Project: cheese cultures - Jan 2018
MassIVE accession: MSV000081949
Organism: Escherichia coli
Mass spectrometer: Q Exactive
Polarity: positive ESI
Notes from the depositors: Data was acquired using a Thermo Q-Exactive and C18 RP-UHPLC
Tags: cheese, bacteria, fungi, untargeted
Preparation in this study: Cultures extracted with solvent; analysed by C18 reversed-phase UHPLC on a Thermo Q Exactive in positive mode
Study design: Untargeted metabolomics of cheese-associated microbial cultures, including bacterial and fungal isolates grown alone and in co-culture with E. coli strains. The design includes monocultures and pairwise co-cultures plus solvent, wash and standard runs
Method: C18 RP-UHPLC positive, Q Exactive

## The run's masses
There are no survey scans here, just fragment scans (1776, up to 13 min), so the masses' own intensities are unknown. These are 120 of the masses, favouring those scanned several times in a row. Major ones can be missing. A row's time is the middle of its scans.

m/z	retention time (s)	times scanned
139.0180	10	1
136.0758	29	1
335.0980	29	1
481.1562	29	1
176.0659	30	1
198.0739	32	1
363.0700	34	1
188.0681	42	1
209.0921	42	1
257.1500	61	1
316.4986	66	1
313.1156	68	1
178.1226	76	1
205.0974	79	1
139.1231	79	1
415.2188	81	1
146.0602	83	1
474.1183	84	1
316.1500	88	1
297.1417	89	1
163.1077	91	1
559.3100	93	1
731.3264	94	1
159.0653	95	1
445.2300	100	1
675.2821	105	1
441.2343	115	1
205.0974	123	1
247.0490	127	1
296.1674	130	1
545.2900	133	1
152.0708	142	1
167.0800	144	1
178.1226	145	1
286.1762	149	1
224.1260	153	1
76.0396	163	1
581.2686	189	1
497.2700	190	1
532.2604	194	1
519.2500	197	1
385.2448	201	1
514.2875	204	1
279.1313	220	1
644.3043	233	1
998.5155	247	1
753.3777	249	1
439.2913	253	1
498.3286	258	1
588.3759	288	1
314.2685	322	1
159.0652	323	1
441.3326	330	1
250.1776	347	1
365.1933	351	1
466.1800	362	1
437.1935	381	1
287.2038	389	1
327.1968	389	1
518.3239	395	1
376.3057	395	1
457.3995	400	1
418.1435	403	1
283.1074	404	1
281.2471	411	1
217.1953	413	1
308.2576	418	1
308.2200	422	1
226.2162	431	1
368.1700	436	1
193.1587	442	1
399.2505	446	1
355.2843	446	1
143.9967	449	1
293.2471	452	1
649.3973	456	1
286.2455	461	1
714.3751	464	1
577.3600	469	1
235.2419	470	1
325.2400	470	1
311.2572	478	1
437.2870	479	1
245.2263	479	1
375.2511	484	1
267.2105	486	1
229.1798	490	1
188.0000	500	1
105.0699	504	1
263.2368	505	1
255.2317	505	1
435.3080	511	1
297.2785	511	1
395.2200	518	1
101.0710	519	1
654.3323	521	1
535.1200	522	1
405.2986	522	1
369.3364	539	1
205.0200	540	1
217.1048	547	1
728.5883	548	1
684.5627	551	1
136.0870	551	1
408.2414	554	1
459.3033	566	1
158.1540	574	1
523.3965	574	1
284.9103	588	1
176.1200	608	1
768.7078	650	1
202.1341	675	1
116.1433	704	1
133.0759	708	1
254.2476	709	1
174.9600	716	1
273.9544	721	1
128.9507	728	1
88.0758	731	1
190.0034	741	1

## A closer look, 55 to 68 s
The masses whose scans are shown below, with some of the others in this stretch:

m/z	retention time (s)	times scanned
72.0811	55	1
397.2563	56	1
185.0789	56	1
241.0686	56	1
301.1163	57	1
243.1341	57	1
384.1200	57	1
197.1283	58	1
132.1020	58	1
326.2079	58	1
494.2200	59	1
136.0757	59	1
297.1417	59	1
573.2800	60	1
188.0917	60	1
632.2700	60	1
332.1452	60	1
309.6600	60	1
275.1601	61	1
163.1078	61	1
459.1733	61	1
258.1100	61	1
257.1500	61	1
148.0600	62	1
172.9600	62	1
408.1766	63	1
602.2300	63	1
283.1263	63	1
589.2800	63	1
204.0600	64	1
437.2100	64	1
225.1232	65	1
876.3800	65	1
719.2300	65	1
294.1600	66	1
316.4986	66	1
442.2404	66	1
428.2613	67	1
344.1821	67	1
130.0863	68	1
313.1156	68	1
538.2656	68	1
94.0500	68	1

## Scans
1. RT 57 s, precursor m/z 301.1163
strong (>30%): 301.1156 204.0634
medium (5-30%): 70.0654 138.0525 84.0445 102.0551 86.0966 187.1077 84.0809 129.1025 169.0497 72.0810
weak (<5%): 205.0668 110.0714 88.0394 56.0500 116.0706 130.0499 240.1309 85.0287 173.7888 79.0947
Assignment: C14H18N2NaO4+; most likely C14H18N2O4 as [M+Na]+. No structure assigned. Likely class: Carboxylic acids and derivatives.
Possible structures for C14H18N2O4 [M+Na]+ (probability): prolyltyrosine, O=C(O)C(Cc1ccc(O)cc1)NC(=O)C1CCCN1 (0.15); none of these (0.85)
Peak formulas, by exact mass: 301.1156 precursor; 204.0634 C9H11NNaO3+ (loss of C5H7NO); 187.1077 C8H15N2O3+; 169.0497 C8H9O4+; 138.0525 C5H9NNaO2+; 129.1025 C6H13N2O+; 102.0551 C4H8NO2+; 86.0966 C5H12N+; 84.0809 C5H10N+; 84.0445 C4H6NO+; 72.0810 C4H10N+; 70.0654 C4H8N+

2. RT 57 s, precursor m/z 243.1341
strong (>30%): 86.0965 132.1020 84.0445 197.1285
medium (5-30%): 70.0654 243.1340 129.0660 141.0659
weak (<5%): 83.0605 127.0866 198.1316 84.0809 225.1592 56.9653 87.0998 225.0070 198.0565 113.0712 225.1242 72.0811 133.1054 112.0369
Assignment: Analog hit: Pyroglutamylvaline | CC(C)C(NC(=O)C1CCC(=O)N1)C(=O)O | [M+H]+ | delta +14.0157 | +CH2. Formula C11H18N2O4, [M+H]+. Most simply one more CH2 (methylated form or homolog), position undetermined. Treat the relationship as a lead only.
Peak formulas, by exact mass: 243.1340 precursor; 225.1242 C11H17N2O3+ (loss of H2O); 197.1285 C10H17N2O2+ (loss of CH2O2); 132.1020 C6H14NO2+; 129.0660 C5H9N2O2+; 86.0965 C5H12N+; 84.0809 C5H10N+; 84.0445 C4H6NO+; 72.0811 C4H10N+; 70.0654 C4H8N+

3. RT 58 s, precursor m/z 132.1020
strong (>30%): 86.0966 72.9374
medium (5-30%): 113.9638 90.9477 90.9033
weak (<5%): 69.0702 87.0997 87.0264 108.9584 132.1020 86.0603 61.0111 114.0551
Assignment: C6H14NO2+; most likely C6H13NO2 as [M+H]+. No structure assigned. Likely class: Carboxylic acids and derivatives.
Possible structures for C6H13NO2 [M+H]+ (probability): Leucine, CC(C)CC(N)C(=O)O (0.33); Isoleucine, CCC(C)C(N)C(=O)O (0.06); none of these (0.61)
Peak formulas, by exact mass: 132.1020 precursor; 86.0966 C5H12N+ (loss of CH2O2)

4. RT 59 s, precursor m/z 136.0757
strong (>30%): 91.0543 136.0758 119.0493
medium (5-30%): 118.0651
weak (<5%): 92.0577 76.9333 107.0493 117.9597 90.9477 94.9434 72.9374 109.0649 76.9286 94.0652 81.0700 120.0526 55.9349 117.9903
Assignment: Composition C8H10NO+; not identified further.
Peak formulas, by exact mass: 136.0758 precursor; 119.0493 C8H7O+ (loss of NH3); 118.0651 C8H8N+ (loss of H2O); 91.0543 C7H7+ (loss of CH3NO)

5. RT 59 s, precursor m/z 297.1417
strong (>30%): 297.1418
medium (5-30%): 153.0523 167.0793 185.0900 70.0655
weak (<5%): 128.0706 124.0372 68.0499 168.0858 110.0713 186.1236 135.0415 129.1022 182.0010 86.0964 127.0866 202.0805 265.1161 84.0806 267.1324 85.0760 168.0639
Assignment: C12H22N2NaO5+; most likely C12H22N2O5 as [M+Na]+. No structure assigned.
Possible structures for C12H22N2O5 [M+Na]+ (probability): COC(=O)C(N)CCCN(O)C(=O)C=C(C)CCO (in silico) (0.17); none of these (0.83)
Peak formulas, by exact mass: 297.1418 precursor; 267.1324 C11H20N2NaO4+ (loss of CH2O); 265.1161 C11H18N2NaO4+ (loss of CH4O); 185.0900 C6H14N2NaO3+; 168.0858 C5H14NO5+; 167.0793 C6H12N2NaO2+; 153.0523 C6H10NaO3+; 135.0415 C6H8NaO2+; 129.1022 C6H13N2O+; 128.0706 C6H10NO2+; 127.0866 C6H11N2O+; 124.0372 C4H7NNaO2+; 86.0964 C5H12N+; 84.0806 C5H10N+; 70.0655 C4H8N+; 68.0499 C4H6N+

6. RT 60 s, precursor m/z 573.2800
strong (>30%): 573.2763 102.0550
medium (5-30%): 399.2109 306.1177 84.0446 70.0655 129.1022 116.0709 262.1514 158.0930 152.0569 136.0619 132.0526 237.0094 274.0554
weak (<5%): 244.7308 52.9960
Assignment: Small ions: 136.0619 C5H6N5+, 129.1022 C6H13N2O+, 116.0709 C5H10NO2+, 102.0550 C4H8NO2+, 84.0446 C4H6NO+, 70.0655 C4H8N+.

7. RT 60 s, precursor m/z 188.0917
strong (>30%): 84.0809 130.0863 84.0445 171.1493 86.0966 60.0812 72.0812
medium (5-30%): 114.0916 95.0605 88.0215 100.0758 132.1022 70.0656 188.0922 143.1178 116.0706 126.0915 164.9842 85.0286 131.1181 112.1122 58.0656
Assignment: C8H14NO4+; most likely C8H13NO4 as [M+H]+. No structure assigned.
Peak formulas, by exact mass: 188.0922 precursor; 132.1022 C6H14NO2+ (loss of C2O2); 130.0863 C6H12NO2+ (loss of C2H2O2); 126.0915 C7H12NO+ (loss of CH2O3); 116.0706 C5H10NO2+ (loss of C3H4O2); 114.0916 C6H12NO+ (loss of C2H2O3); 100.0758 C5H10NO+ (loss of C3H4O3); 86.0966 C5H12N+; 85.0286 C4H5O2+; 84.0809 C5H10N+; 84.0445 C4H6NO+; 72.0812 C4H10N+; 70.0656 C4H8N+; 60.0812 C3H10N+; 58.0656 C3H8N+

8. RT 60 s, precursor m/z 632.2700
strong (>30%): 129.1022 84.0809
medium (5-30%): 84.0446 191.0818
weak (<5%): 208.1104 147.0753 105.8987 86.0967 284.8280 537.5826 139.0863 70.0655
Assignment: Small ions: 129.1022 C6H13N2O+, 84.0809 C5H10N+, 84.0446 C4H6NO+.

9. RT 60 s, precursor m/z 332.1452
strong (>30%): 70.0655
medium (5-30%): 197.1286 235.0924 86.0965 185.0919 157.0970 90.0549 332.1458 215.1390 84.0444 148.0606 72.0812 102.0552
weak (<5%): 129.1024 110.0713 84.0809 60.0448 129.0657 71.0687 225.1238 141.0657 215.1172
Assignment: [M+H]+ of C13H21N3O7; a weak lead is Pro-Ser-Glu, O=C(O)CCC(NC(=O)C(CO)NC(=O)C1CCCN1)C(=O)O or something close to it.
Peak formulas, by exact mass: 332.1458 precursor; 235.0924 C8H15N2O6+ (loss of C5H7NO); 215.1390 C10H19N2O3+; 197.1286 C10H17N2O2+; 185.0919 C8H13N2O3+; 157.0970 C7H13N2O2+; 148.0606 C5H10NO4+; 129.1024 C6H13N2O+; 110.0713 C5H8N3+; 102.0552 C4H8NO2+; 90.0549 C3H8NO2+; 86.0965 C5H12N+; 84.0809 C5H10N+; 84.0444 C4H6NO+; 72.0812 C4H10N+; 70.0655 C4H8N+; 60.0448 C2H6NO+

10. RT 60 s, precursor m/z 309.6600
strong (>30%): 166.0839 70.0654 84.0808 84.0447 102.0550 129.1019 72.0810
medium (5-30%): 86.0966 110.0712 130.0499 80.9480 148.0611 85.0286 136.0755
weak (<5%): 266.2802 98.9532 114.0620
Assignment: Small ions: 102.0550 C4H8NO2+, 86.0966 C5H12N+, 85.0286 C4H5O2+, 84.0808 C5H10N+, 84.0447 C4H6NO+, 72.0810 C4H10N+, 70.0654 C4H8N+.

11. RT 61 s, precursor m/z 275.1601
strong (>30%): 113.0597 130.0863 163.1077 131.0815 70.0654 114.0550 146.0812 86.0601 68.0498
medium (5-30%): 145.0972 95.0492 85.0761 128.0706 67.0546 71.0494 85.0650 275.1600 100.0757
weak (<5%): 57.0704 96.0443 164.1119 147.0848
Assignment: Elutes with scan 5, and the two masses fit one molecule, C12H22N2O5, as [M+Na]+ there and [M+H]+ here. That would make the ion C12H23N2O5+.
Possible structures for C12H22N2O5 [M+H]+ (probability): COC(=O)C(N)CCCN(O)C(=O)C=C(C)CCO (in silico) (0.19); none of these (0.81)
Peak formulas, by exact mass: 275.1600 precursor; 163.1077 C6H15N2O3+; 146.0812 C6H12NO3+; 145.0972 C6H13N2O2+; 131.0815 C5H11N2O2+; 130.0863 C6H12NO2+; 128.0706 C6H10NO2+; 114.0550 C5H8NO2+; 113.0597 C6H9O2+; 100.0757 C5H10NO+; 95.0492 C6H7O+; 86.0601 C4H8NO+; 85.0761 C4H9N2+; 85.0650 C5H9O+; 71.0494 C4H7O+; 70.0654 C4H8N+; 68.0498 C4H6N+; 67.0546 C5H7+

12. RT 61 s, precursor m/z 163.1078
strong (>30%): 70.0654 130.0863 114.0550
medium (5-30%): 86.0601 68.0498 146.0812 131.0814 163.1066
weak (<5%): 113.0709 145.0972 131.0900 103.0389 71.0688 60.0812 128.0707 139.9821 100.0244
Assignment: Composition C6H15N2O3+; not identified further. Likely class: Carboxylic acids and derivatives. Possibly formed in the source.
Peak formulas, by exact mass: 163.1066 precursor; 146.0812 C6H12NO3+ (loss of NH3); 131.0814 C5H11N2O2+ (loss of CH4O); 114.0550 C5H8NO2+; 113.0709 C5H9N2O+; 86.0601 C4H8NO+ (loss of C2H7NO2); 70.0654 C4H8N+ (loss of C2H7NO3); 68.0498 C4H6N+

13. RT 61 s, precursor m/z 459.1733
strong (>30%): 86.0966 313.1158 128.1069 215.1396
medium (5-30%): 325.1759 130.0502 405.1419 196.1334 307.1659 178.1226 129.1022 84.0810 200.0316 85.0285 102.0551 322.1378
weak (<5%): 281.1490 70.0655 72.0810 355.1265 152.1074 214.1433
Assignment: Losses from the precursor: 3 H2O to 405.1419, C6H10O4 to 313.1158. Small ions: 130.0502 C5H8NO3+, 129.1022 C6H13N2O+, 128.1069 C7H14NO+, 102.0551 C4H8NO2+, 86.0966 C5H12N+, 85.0285 C4H5O2+, 84.0810 C5H10N+. Candidate ion formulas, none certain: C21H28N2NaO8+, score 0.14; C19H23N8O6+, score 0.11.

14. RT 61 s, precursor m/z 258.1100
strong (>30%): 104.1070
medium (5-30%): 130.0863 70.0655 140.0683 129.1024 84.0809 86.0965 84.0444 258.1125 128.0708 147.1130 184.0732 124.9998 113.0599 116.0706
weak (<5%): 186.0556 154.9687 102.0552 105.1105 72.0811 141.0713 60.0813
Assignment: Ion formula probably C8H21NO6P+. Likely class: Glycerophospholipids.
Peak formulas, by exact mass: 258.1125 precursor; 184.0732 C5H15NO4P+ (loss of C3H6O2); 130.0863 C6H12NO2+; 128.0708 C6H10NO2+; 124.9998 C2H6O4P+; 116.0706 C5H10NO2+; 113.0599 C6H9O2+; 104.1070 C5H14NO+; 86.0965 C5H12N+; 84.0809 C5H10N+; 84.0444 C4H6NO+; 70.0655 C4H8N+

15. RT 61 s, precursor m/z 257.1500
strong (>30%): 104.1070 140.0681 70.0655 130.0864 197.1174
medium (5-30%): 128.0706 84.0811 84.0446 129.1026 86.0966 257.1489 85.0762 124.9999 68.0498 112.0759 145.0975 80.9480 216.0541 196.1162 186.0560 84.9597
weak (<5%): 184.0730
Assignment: Composition C12H21N2O4+; not identified further. This ion alone may not settle the call.
Peak formulas, by exact mass: 257.1489 precursor; 197.1174 C11H17O3+ (loss of CH4N2O); 145.0975 C6H13N2O2+; 130.0864 C6H12NO2+; 129.1026 C6H13N2O+; 128.0706 C6H10NO2+; 112.0759 C6H10NO+; 104.1070 C5H14NO+; 86.0966 C5H12N+; 85.0762 C4H9N2+; 84.0811 C5H10N+; 84.0446 C4H6NO+; 70.0655 C4H8N+; 68.0498 C4H6N+

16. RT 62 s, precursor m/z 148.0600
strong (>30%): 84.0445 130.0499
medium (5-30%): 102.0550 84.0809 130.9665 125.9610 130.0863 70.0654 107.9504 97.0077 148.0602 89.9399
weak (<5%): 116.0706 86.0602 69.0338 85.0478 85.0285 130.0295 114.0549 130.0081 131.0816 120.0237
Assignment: [M+H]+ of C5H9NO4; probably glutamic acid, NC(CCC(=O)O)C(=O)O or a near isomer. Likely class: Carboxylic acids and derivatives.
Possible structures for C5H9NO4 [M+H]+ (probability): glutamic acid, NC(CCC(=O)O)C(=O)O (0.45); none of these (0.55)
Peak formulas, by exact mass: 148.0602 precursor; 130.0499 C5H8NO3+ (loss of H2O); 102.0550 C4H8NO2+ (loss of CH2O2); 86.0602 C4H8NO+ (loss of CH2O3); 84.0445 C4H6NO+ (loss of CH2O2 + H2O); 70.0654 C4H8N+ (loss of CH2O4)

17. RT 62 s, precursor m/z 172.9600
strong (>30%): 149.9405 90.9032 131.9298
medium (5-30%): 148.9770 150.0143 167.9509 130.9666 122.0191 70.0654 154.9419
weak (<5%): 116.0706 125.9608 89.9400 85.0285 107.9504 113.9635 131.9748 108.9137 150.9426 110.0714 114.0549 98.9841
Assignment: Reads as inorganic or metal-containing ion.

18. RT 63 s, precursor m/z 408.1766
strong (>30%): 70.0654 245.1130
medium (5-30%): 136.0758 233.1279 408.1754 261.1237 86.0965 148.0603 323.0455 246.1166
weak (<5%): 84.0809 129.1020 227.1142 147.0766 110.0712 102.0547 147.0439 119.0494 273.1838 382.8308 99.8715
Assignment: [M+H]+ of C19H25N3O7; a weak lead is Tyr-Pro-Glu, NC(Cc1ccc(O)cc1)C(=O)N1CCCC1C(=O)NC(CCC(=O)O)C(=O)O or something close to it. Likely class: Polypeptides.
Peak formulas, by exact mass: 408.1754 precursor; 261.1237 C14H17N2O3+; 245.1130 C10H17N2O5+; 233.1279 C13H17N2O2+; 148.0603 C5H10NO4+; 136.0758 C8H10NO+; 86.0965 C5H12N+; 70.0654 C4H8N+

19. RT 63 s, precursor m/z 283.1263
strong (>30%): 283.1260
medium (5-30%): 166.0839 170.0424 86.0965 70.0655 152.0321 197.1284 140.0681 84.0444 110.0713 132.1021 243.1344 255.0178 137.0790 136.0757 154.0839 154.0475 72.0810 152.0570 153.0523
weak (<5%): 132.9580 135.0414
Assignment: C11H20N2NaO5+; most likely C11H20N2O5 as [M+Na]+. No structure assigned. Likely class: Carboxylic acids and derivatives.
Peak formulas, by exact mass: 283.1260 precursor; 243.1344 C11H19N2O4+ (loss of HNaO); 197.1284 C10H17N2O2+ (loss of CH3NaO3); 170.0424 C5H9NNaO4+; 166.0839 C7H13NNaO2+; 154.0839 C6H13NNaO2+; 154.0475 C5H9NNaO3+; 153.0523 C6H10NaO3+; 152.0321 C5H7NNaO3+; 140.0681 C5H11NNaO2+; 136.0757 C8H10NO+; 135.0414 C6H8NaO2+; 132.1021 C6H14NO2+; 86.0965 C5H12N+; 84.0444 C4H6NO+; 72.0810 C4H10N+; 70.0655 C4H8N+

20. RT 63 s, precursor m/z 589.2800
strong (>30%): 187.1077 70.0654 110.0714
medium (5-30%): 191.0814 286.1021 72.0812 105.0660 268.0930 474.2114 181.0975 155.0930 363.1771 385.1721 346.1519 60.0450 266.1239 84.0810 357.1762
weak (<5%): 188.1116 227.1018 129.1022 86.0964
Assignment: C24H41N6O11+; most likely C24H40N6O11 as [M+H]+. No structure assigned.
Peak formulas, by exact mass: 346.1519 C18H22N2O5+•; 268.0930 C11H14N3O5+; 227.1018 C10H15N2O4+; 191.0814 C10H11N2O2+; 187.1077 C8H15N2O3+; 181.0975 C9H13N2O2+; 155.0930 C6H11N4O+; 110.0714 C5H8N3+; 105.0660 C3H9N2O2+; 84.0810 C5H10N+; 72.0812 C4H10N+; 70.0654 C4H8N+; 60.0450 C2H6NO+

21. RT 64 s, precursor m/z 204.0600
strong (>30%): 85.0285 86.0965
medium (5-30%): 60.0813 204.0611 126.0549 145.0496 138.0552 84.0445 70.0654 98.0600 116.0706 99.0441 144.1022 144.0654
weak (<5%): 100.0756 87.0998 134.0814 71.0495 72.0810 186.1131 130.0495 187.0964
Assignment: Small ions: 138.0552 C7H8NO2+, 126.0549 C6H8NO2+.

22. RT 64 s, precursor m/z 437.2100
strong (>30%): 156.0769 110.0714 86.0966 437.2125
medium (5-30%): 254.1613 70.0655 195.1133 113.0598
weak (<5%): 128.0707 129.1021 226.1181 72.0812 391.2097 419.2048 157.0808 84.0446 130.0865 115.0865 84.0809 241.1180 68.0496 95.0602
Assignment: Small ions: 156.0769 C6H10N3O2+, 113.0598 C6H9O2+, 110.0714 C5H8N3+, 86.0966 C5H12N+, 70.0655 C4H8N+.

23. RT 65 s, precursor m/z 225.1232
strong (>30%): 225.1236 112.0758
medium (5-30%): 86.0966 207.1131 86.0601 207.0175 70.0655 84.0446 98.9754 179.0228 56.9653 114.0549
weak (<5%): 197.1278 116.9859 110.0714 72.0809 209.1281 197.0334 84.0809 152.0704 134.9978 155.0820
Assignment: Composition C11H17N2O3+; not identified further.
Peak formulas, by exact mass: 225.1236 precursor; 207.1131 C11H15N2O2+ (loss of H2O); 197.1278 C10H17N2O2+ (loss of CO); 155.0820 C7H11N2O2+ (loss of C4H6O); 152.0704 C8H10NO2+ (loss of C3H7NO); 114.0549 C5H8NO2+; 112.0758 C6H10NO+; 86.0966 C5H12N+; 86.0601 C4H8NO+; 84.0809 C5H10N+; 84.0446 C4H6NO+; 72.0809 C4H10N+; 70.0655 C4H8N+

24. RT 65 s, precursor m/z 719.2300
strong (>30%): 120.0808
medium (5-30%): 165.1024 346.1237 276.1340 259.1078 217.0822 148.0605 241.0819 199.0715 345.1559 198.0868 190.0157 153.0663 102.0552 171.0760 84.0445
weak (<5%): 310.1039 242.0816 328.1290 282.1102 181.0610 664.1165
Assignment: [M+H]+ of C27H39N6O15P; a weak lead is NC(=O)CCC(NC(=O)C(N)Cc1ccccc1)C(=O)NC(COP(=O)(O)O)C(=O)NC(CCC(=O)O)C(=O)NC(CCC(=O)O)C(=O)O or something close to it. Likely class: Polypeptides.
Possible structures for C27H39N6O15P [M+H]+ (probability): NC(=O)CCC(NC(=O)C(N)Cc1ccccc1)C(=O)NC(COP(=O)(O)O)C(=O)NC(CCC(=O)O)C(=O)NC(CCC(=O)O)C(=O)O (0.26); none of these (0.74)
Peak formulas, by exact mass: 328.1290 C17H18N3O4+; 276.1340 C14H18N3O3+; 242.0816 C14H12NO3+; 217.0822 C8H13N2O5+; 199.0715 C8H11N2O4+; 198.0868 C8H12N3O3+; 165.1024 C9H13N2O+; 153.0663 C7H9N2O2+; 148.0605 C5H10NO4+; 120.0808 C8H10N+; 102.0552 C4H8NO2+; 84.0445 C4H6NO+

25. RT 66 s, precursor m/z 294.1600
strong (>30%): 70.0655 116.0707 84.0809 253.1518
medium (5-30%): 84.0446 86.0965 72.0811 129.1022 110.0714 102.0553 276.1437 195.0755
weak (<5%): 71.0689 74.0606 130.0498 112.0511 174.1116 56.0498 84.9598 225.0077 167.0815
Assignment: Small ions: 129.1022 C6H13N2O+, 110.0714 C5H8N3+, 102.0553 C4H8NO2+, 86.0965 C5H12N+, 84.0809 C5H10N+, 84.0446 C4H6NO+, 72.0811 C4H10N+, 70.0655 C4H8N+.

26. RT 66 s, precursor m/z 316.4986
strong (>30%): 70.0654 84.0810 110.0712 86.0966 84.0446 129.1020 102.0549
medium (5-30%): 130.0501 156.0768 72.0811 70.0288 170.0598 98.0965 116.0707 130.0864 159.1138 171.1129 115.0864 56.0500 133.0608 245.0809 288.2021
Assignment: Small ions: 116.0707 C5H10NO2+, 115.0864 C5H11N2O+, 110.0712 C5H8N3+, 102.0549 C4H8NO2+, 98.0965 C6H12N+, 86.0966 C5H12N+, 84.0810 C5H10N+, 84.0446 C4H6NO+, 72.0811 C4H10N+, 70.0654 C4H8N+, 70.0288 C3H4NO+, 56.0500 C3H6N+.

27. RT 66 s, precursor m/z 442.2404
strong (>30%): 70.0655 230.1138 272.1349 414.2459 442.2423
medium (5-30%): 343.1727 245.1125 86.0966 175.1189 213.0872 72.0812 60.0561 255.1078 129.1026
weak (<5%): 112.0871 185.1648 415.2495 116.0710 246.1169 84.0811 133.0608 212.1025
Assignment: Losses from the precursor: CO to 414.2459. Small ions: 129.1026 C6H13N2O+, 86.0966 C5H12N+, 72.0812 C4H10N+, 70.0655 C4H8N+.

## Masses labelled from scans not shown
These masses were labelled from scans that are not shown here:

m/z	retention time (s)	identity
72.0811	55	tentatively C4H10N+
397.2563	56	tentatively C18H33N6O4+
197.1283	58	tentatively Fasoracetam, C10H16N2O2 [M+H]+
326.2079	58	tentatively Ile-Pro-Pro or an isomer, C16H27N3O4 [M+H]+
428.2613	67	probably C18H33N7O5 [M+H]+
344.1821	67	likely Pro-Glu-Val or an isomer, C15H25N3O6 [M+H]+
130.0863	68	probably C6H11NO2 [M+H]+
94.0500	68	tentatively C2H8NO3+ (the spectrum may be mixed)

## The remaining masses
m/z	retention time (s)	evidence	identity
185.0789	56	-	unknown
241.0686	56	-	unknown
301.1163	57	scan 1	probably C14H18N2O4 [M+Na]+
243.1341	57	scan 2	probably C11H18N2O4 [M+H]+
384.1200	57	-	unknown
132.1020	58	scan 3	probably C6H13NO2 [M+H]+
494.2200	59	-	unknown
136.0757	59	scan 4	C8H10NO+
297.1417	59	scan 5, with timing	probably [M+Na]+ of the molecule that gives 275.1601 (C12H22N2O5)
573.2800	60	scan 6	unknown
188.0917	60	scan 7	probably C8H13NO4 [M+H]+
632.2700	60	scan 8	unknown
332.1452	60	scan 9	tentatively Pro-Ser-Glu or an isomer, C13H21N3O7 [M+H]+
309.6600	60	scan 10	unknown
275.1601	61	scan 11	probably C12H22N2O5 [M+H]+
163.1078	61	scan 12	C6H15N2O3+
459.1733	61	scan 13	unknown
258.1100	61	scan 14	tentatively C8H21NO6P+
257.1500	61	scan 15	probably C12H21N2O4+
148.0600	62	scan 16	likely glutamic acid or an isomer, C5H9NO4 [M+H]+
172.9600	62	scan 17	probably an inorganic or metal-containing ion
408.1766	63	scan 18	tentatively Tyr-Pro-Glu or an isomer, C19H25N3O7 [M+H]+
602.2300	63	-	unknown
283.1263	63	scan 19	probably C11H20N2O5 [M+Na]+
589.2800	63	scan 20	probably C24H40N6O11 [M+H]+
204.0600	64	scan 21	unknown
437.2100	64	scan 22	unknown
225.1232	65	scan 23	C11H17N2O3+
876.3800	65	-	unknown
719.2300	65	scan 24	tentatively NC(=O)CCC(NC(=O)C(N)Cc1ccccc1)C(=O)NC(COP(=O)(O)O)C(=O)NC(CCC(=O)O)C(=O)NC(CCC(=O)O)C(=O)O or an isomer, C27H39N6O15P [M+H]+
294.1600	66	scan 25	unknown
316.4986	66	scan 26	unknown
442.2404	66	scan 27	unknown
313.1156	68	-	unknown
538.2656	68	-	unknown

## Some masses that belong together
- At 61 s, 2 masses probably come from one molecule, C12H22N2O5: 275.1601 [M+H]+ and 297.1417 [M+Na]+.